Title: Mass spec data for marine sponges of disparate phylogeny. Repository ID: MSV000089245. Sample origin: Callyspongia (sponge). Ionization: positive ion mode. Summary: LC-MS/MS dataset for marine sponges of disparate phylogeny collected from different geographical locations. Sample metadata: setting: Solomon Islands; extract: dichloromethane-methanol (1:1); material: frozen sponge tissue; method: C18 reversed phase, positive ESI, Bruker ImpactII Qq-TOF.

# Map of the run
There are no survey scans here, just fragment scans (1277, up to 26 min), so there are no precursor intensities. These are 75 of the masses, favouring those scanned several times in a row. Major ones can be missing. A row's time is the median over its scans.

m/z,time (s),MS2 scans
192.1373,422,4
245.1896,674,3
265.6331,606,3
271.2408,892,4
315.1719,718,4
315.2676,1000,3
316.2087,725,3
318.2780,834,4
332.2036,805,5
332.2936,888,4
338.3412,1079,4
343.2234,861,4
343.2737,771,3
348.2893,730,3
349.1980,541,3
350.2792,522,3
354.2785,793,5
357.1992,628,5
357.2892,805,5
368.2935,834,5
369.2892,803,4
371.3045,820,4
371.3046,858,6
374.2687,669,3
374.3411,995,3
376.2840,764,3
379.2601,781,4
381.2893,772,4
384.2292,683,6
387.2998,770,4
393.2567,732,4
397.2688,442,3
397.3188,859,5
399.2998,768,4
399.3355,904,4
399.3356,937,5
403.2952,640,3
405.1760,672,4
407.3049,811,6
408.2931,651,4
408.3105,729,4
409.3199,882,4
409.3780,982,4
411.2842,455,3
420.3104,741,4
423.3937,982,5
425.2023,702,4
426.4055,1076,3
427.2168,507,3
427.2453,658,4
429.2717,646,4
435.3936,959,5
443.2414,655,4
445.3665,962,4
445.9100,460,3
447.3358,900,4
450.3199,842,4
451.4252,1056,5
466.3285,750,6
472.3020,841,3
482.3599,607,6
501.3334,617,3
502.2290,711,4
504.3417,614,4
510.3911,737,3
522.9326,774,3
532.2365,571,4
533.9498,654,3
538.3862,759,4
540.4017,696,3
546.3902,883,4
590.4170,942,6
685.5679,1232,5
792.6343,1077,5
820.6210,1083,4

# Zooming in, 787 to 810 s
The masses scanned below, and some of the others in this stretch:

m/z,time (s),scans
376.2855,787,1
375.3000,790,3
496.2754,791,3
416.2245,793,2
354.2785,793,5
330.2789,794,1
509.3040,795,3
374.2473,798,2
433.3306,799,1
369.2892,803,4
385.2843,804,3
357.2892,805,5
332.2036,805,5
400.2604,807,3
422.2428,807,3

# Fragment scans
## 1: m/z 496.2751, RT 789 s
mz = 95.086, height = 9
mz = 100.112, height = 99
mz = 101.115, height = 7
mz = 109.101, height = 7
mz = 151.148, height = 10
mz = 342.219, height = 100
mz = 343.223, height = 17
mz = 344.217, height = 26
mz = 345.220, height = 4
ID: Low-mass fragments fit 151.148 C11H19+, 109.101 C8H13+, 100.112 C6H14N+, 95.086 C7H11+.

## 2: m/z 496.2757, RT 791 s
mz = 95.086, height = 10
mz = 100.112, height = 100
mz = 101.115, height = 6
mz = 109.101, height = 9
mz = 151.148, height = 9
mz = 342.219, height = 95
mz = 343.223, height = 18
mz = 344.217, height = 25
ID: Low-mass fragments fit 151.148 C11H19+, 109.101 C8H13+, 100.112 C6H14N+, 95.086 C7H11+.

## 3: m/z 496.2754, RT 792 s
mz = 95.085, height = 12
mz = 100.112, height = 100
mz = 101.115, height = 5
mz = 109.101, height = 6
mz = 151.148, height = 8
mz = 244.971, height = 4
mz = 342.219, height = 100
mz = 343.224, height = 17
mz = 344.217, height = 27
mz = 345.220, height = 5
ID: Low-mass fragments fit 151.148 C11H19+, 109.101 C8H13+, 100.112 C6H14N+, 95.085 C7H11+.

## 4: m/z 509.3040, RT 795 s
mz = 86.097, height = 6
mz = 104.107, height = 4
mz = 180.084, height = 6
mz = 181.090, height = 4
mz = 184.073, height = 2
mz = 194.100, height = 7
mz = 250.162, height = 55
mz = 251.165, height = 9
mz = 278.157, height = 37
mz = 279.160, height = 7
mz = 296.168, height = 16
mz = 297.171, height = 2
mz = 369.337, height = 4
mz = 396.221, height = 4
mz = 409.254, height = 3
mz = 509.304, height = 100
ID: Low-mass fragments fit 104.107 C5H14NO+, 86.097 C5H12N+. Formula candidates: C27H45N2O5S+, score 0.08.

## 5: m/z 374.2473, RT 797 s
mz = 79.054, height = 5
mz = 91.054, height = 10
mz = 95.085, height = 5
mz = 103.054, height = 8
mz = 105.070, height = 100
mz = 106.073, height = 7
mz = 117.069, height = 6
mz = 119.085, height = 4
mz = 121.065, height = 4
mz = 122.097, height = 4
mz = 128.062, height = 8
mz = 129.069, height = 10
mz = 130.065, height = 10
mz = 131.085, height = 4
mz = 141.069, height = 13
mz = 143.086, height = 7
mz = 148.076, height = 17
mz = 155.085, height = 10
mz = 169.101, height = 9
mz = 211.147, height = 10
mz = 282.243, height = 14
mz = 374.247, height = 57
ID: Ion C26H32NO+, likely [M+H]+ of C26H31NO; structure open.
Fragment ions: 79.054 C6H7+; 91.054 C7H7+; 95.085 C7H11+; 103.054 C8H7+; 105.070 C8H9+; 117.069 C9H9+; 119.085 C9H11+; 121.065 C8H9O+; 122.097 C8H12N+; 129.069 C10H9+; 130.065 C9H8N+; 131.085 C10H11+; 141.069 C11H9+; 143.086 C11H11+; 148.076 C9H10NO+; 155.085 C12H11+; 169.101 C13H13+; 211.147 C16H19+; 374.247 C26H32NO+ precursor

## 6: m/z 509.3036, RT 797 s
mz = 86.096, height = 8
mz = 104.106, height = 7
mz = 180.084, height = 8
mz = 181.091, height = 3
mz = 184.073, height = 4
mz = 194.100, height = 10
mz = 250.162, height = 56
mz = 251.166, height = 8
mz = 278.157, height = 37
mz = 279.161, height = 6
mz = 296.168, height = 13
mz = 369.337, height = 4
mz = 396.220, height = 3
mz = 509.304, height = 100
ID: Low-mass fragments fit 104.106 C5H14NO+, 86.096 C5H12N+. Formula candidates: C27H45N2O5S+, score 0.49.

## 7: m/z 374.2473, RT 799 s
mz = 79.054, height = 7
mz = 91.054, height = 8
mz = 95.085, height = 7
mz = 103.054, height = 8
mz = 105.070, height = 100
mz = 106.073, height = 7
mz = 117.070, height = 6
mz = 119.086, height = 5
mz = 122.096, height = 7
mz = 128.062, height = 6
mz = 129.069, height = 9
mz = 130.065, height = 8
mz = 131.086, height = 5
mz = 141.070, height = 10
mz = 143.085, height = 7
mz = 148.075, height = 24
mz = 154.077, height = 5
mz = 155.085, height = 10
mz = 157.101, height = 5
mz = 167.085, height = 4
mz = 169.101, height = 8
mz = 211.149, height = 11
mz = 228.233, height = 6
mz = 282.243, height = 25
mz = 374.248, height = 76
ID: Ion C26H32NO+, likely [M+H]+ of C26H31NO; structure open.
Fragment ions: 79.054 C6H7+; 91.054 C7H7+; 95.085 C7H11+; 103.054 C8H7+; 105.070 C8H9+; 117.070 C9H9+; 119.086 C9H11+; 122.096 C8H12N+; 129.069 C10H9+; 130.065 C9H8N+; 131.086 C10H11+; 141.070 C11H9+; 143.085 C11H11+; 148.075 C9H10NO+; 155.085 C12H11+; 157.101 C12H13+; 167.085 C13H11+; 169.101 C13H13+; 211.149 C16H19+; 374.248 C26H32NO+ precursor

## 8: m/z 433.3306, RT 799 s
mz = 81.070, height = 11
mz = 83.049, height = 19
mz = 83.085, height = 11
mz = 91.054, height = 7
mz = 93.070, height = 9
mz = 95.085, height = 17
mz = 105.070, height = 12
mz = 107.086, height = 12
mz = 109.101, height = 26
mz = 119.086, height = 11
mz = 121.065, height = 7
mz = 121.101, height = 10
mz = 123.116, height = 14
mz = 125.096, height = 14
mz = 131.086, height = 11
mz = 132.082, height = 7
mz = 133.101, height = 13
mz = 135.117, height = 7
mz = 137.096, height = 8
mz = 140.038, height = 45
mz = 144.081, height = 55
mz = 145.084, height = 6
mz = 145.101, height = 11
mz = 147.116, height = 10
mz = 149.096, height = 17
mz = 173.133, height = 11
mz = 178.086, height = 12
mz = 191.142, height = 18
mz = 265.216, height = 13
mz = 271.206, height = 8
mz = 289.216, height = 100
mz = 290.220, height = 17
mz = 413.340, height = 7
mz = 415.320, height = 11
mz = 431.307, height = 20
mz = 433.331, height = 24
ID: Tentatively Gitogenin, CC1CCC2(OC1)OC1CC3C4CCC5CC(O)C(O)CC5(C)C4CCC3(C)C1C2C or a related isomer (C27H44O4, [M+H]+).
Candidates for C27H44O4 [M+H]+, with the chance of each: Gitogenin, CC1CCC2(OC1)OC1CC3C4CCC5CC(O)C(O)CC5(C)C4CCC3(C)C1C2C: 41%; Chlorogenin, CC1CCC2(OC1)OC1CC3C4CC(O)C5CC(O)CCC5(C)C4CCC3(C)C1C2C: 8%; 5beta-spirostan-1beta,3alpha-diol, CC1CCC2(OC1)OC1CC3C4CCC5CC(O)CC(O)C5(C)C4CCC3(C)C1C2C: 7%; Calcitetrol, C=C1C(=CC=C2CCCC3(C)C2CCC3C(C)CCC(O)C(C)(C)O)CC(O)CC1O: 5%; CC1CCC2(OC1)OC1CC3C4CCC5(O)CC(O)CCC5(C)C4CCC3(C)C1C2C: 4%; something else: 35%
Fragment ions: 81.070 C6H9+; 83.049 C5H7O+; 83.085 C6H11+; 91.054 C7H7+; 93.070 C7H9+; 95.085 C7H11+; 105.070 C8H9+; 107.086 C8H11+; 109.101 C8H13+; 119.086 C9H11+; 121.065 C8H9O+; 121.101 C9H13+; 123.116 C9H15+; 125.096 C8H13O+; 131.086 C10H11+; 133.101 C10H13+; 135.117 C10H15+; 137.096 C9H13O+; 145.101 C11H13+; 147.116 C11H15+; 149.096 C10H13O+; 173.133 C13H17+; 191.142 C13H19O+; 265.216 C17H29O2+; 271.206 C19H27O+; 289.216 C19H29O2+; 415.320 C27H43O3+ (loss of H2O); 433.331 C27H45O4+ precursor

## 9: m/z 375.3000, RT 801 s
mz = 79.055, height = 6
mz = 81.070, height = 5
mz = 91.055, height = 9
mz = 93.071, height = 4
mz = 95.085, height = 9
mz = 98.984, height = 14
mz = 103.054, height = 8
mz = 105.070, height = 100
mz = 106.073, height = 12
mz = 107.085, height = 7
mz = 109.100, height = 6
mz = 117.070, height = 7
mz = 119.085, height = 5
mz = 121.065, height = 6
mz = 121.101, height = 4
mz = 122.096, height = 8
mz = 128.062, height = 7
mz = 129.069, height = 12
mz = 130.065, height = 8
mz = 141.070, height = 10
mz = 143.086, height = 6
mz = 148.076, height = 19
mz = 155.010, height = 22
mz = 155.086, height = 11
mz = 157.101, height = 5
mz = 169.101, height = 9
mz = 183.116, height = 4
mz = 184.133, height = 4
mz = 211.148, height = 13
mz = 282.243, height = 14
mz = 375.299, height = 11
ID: Ion C23H39N2O2+, likely [M+H]+ of C23H38N2O2; structure open. This scan alone may not settle the call.
Fragment ions: 79.055 C6H7+; 81.070 C6H9+; 91.055 C7H7+; 93.071 C7H9+; 95.085 C7H11+; 103.054 C8H7+; 105.070 C8H9+; 107.085 C8H11+; 109.100 C8H13+; 117.070 C9H9+; 119.085 C9H11+; 121.065 C8H9O+; 121.101 C9H13+; 122.096 C8H12N+; 129.069 C10H9+; 130.065 C9H8N+; 141.070 C11H9+; 143.086 C11H11+; 148.076 C9H10NO+; 155.086 C12H11+; 157.101 C12H13+; 169.101 C13H13+; 183.116 C14H15+; 184.133 C10H18NO2+; 282.243 C17H32NO2+ (loss of C6H7N); 375.299 C23H39N2O2+ precursor

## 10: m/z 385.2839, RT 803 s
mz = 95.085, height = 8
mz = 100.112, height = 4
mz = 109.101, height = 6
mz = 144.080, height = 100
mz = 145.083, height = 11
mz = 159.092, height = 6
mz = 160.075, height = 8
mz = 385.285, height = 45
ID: Ion C24H37N2O2+, likely [M+H]+ of C24H36N2O2; structure open.
Fragment ions: 95.085 C7H11+; 100.112 C6H14N+; 109.101 C8H13+; 144.080 C10H10N+; 159.092 C10H11N2+; 160.075 C10H10NO+; 385.285 C24H37N2O2+ precursor

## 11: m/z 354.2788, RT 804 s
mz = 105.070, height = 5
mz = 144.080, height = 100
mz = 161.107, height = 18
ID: Ion C24H36NO+, likely [M+H]+ of C24H35NO; structure open. Likely class: Fatty Acyls. This scan alone may not settle the call.
Fragment ions: 105.070 C8H9+; 144.080 C10H10N+

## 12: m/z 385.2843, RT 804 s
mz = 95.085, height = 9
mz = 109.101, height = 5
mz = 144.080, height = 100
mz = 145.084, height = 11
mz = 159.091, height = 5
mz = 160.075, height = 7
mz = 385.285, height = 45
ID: Ion C24H37N2O2+, likely [M+H]+ of C24H36N2O2; structure open.
Fragment ions: 95.085 C7H11+; 109.101 C8H13+; 144.080 C10H10N+; 159.091 C10H11N2+; 160.075 C10H10NO+; 385.285 C24H37N2O2+ precursor

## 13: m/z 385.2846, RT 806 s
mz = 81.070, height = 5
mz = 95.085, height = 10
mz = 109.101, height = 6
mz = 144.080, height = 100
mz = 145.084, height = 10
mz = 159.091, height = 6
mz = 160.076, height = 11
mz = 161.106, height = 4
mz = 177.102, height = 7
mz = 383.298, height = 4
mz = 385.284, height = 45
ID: Ion C24H37N2O2+, likely [M+H]+ of C24H36N2O2; structure open.
Fragment ions: 81.070 C6H9+; 95.085 C7H11+; 109.101 C8H13+; 144.080 C10H10N+; 159.091 C10H11N2+; 160.076 C10H10NO+; 161.106 C10H13N2+; 177.102 C10H13N2O+; 385.284 C24H37N2O2+ precursor

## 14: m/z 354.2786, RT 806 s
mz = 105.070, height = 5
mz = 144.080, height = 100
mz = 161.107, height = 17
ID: Formula candidates: C24H36NO+, score 0.75. Top candidate: [M+H]+ of C24H35NO. Assuming C24H36NO+: fragments: 144.080 C10H10N+, 105.070 C8H9+.

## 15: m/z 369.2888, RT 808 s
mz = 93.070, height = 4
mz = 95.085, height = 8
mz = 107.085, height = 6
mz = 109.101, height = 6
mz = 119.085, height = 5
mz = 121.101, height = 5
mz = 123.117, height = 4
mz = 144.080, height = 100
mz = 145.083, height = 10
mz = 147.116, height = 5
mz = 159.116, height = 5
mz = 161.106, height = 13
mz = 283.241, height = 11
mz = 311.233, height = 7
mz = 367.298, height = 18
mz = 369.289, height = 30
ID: Ion C24H37N2O+, likely [M+H]+ of C24H36N2O; structure open.
Fragment ions: 93.070 C7H9+; 95.085 C7H11+; 107.085 C8H11+; 109.101 C8H13+; 119.085 C9H11+; 121.101 C9H13+; 123.117 C9H15+; 144.080 C10H10N+; 147.116 C11H15+; 159.116 C12H15+; 283.241 C21H31+ (loss of C3H6N2O); 369.289 C24H37N2O+ precursor

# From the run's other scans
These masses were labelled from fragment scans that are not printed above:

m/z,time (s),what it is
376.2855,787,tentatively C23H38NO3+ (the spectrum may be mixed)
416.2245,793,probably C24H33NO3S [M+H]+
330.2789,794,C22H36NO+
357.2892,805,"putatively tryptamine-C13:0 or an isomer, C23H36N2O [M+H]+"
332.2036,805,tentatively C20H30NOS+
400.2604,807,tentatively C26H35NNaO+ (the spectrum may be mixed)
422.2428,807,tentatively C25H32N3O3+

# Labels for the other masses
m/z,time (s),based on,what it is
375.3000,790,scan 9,probably C23H38N2O2 [M+H]+
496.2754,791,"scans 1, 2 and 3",unknown
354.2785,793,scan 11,probably C24H35NO [M+H]+
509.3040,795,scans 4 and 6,unknown
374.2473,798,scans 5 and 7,probably C26H31NO [M+H]+
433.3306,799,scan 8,"tentatively Gitogenin or an isomer, C27H44O4 [M+H]+"
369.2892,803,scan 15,probably C24H36N2O [M+H]+
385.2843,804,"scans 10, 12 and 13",probably C24H36N2O2 [M+H]+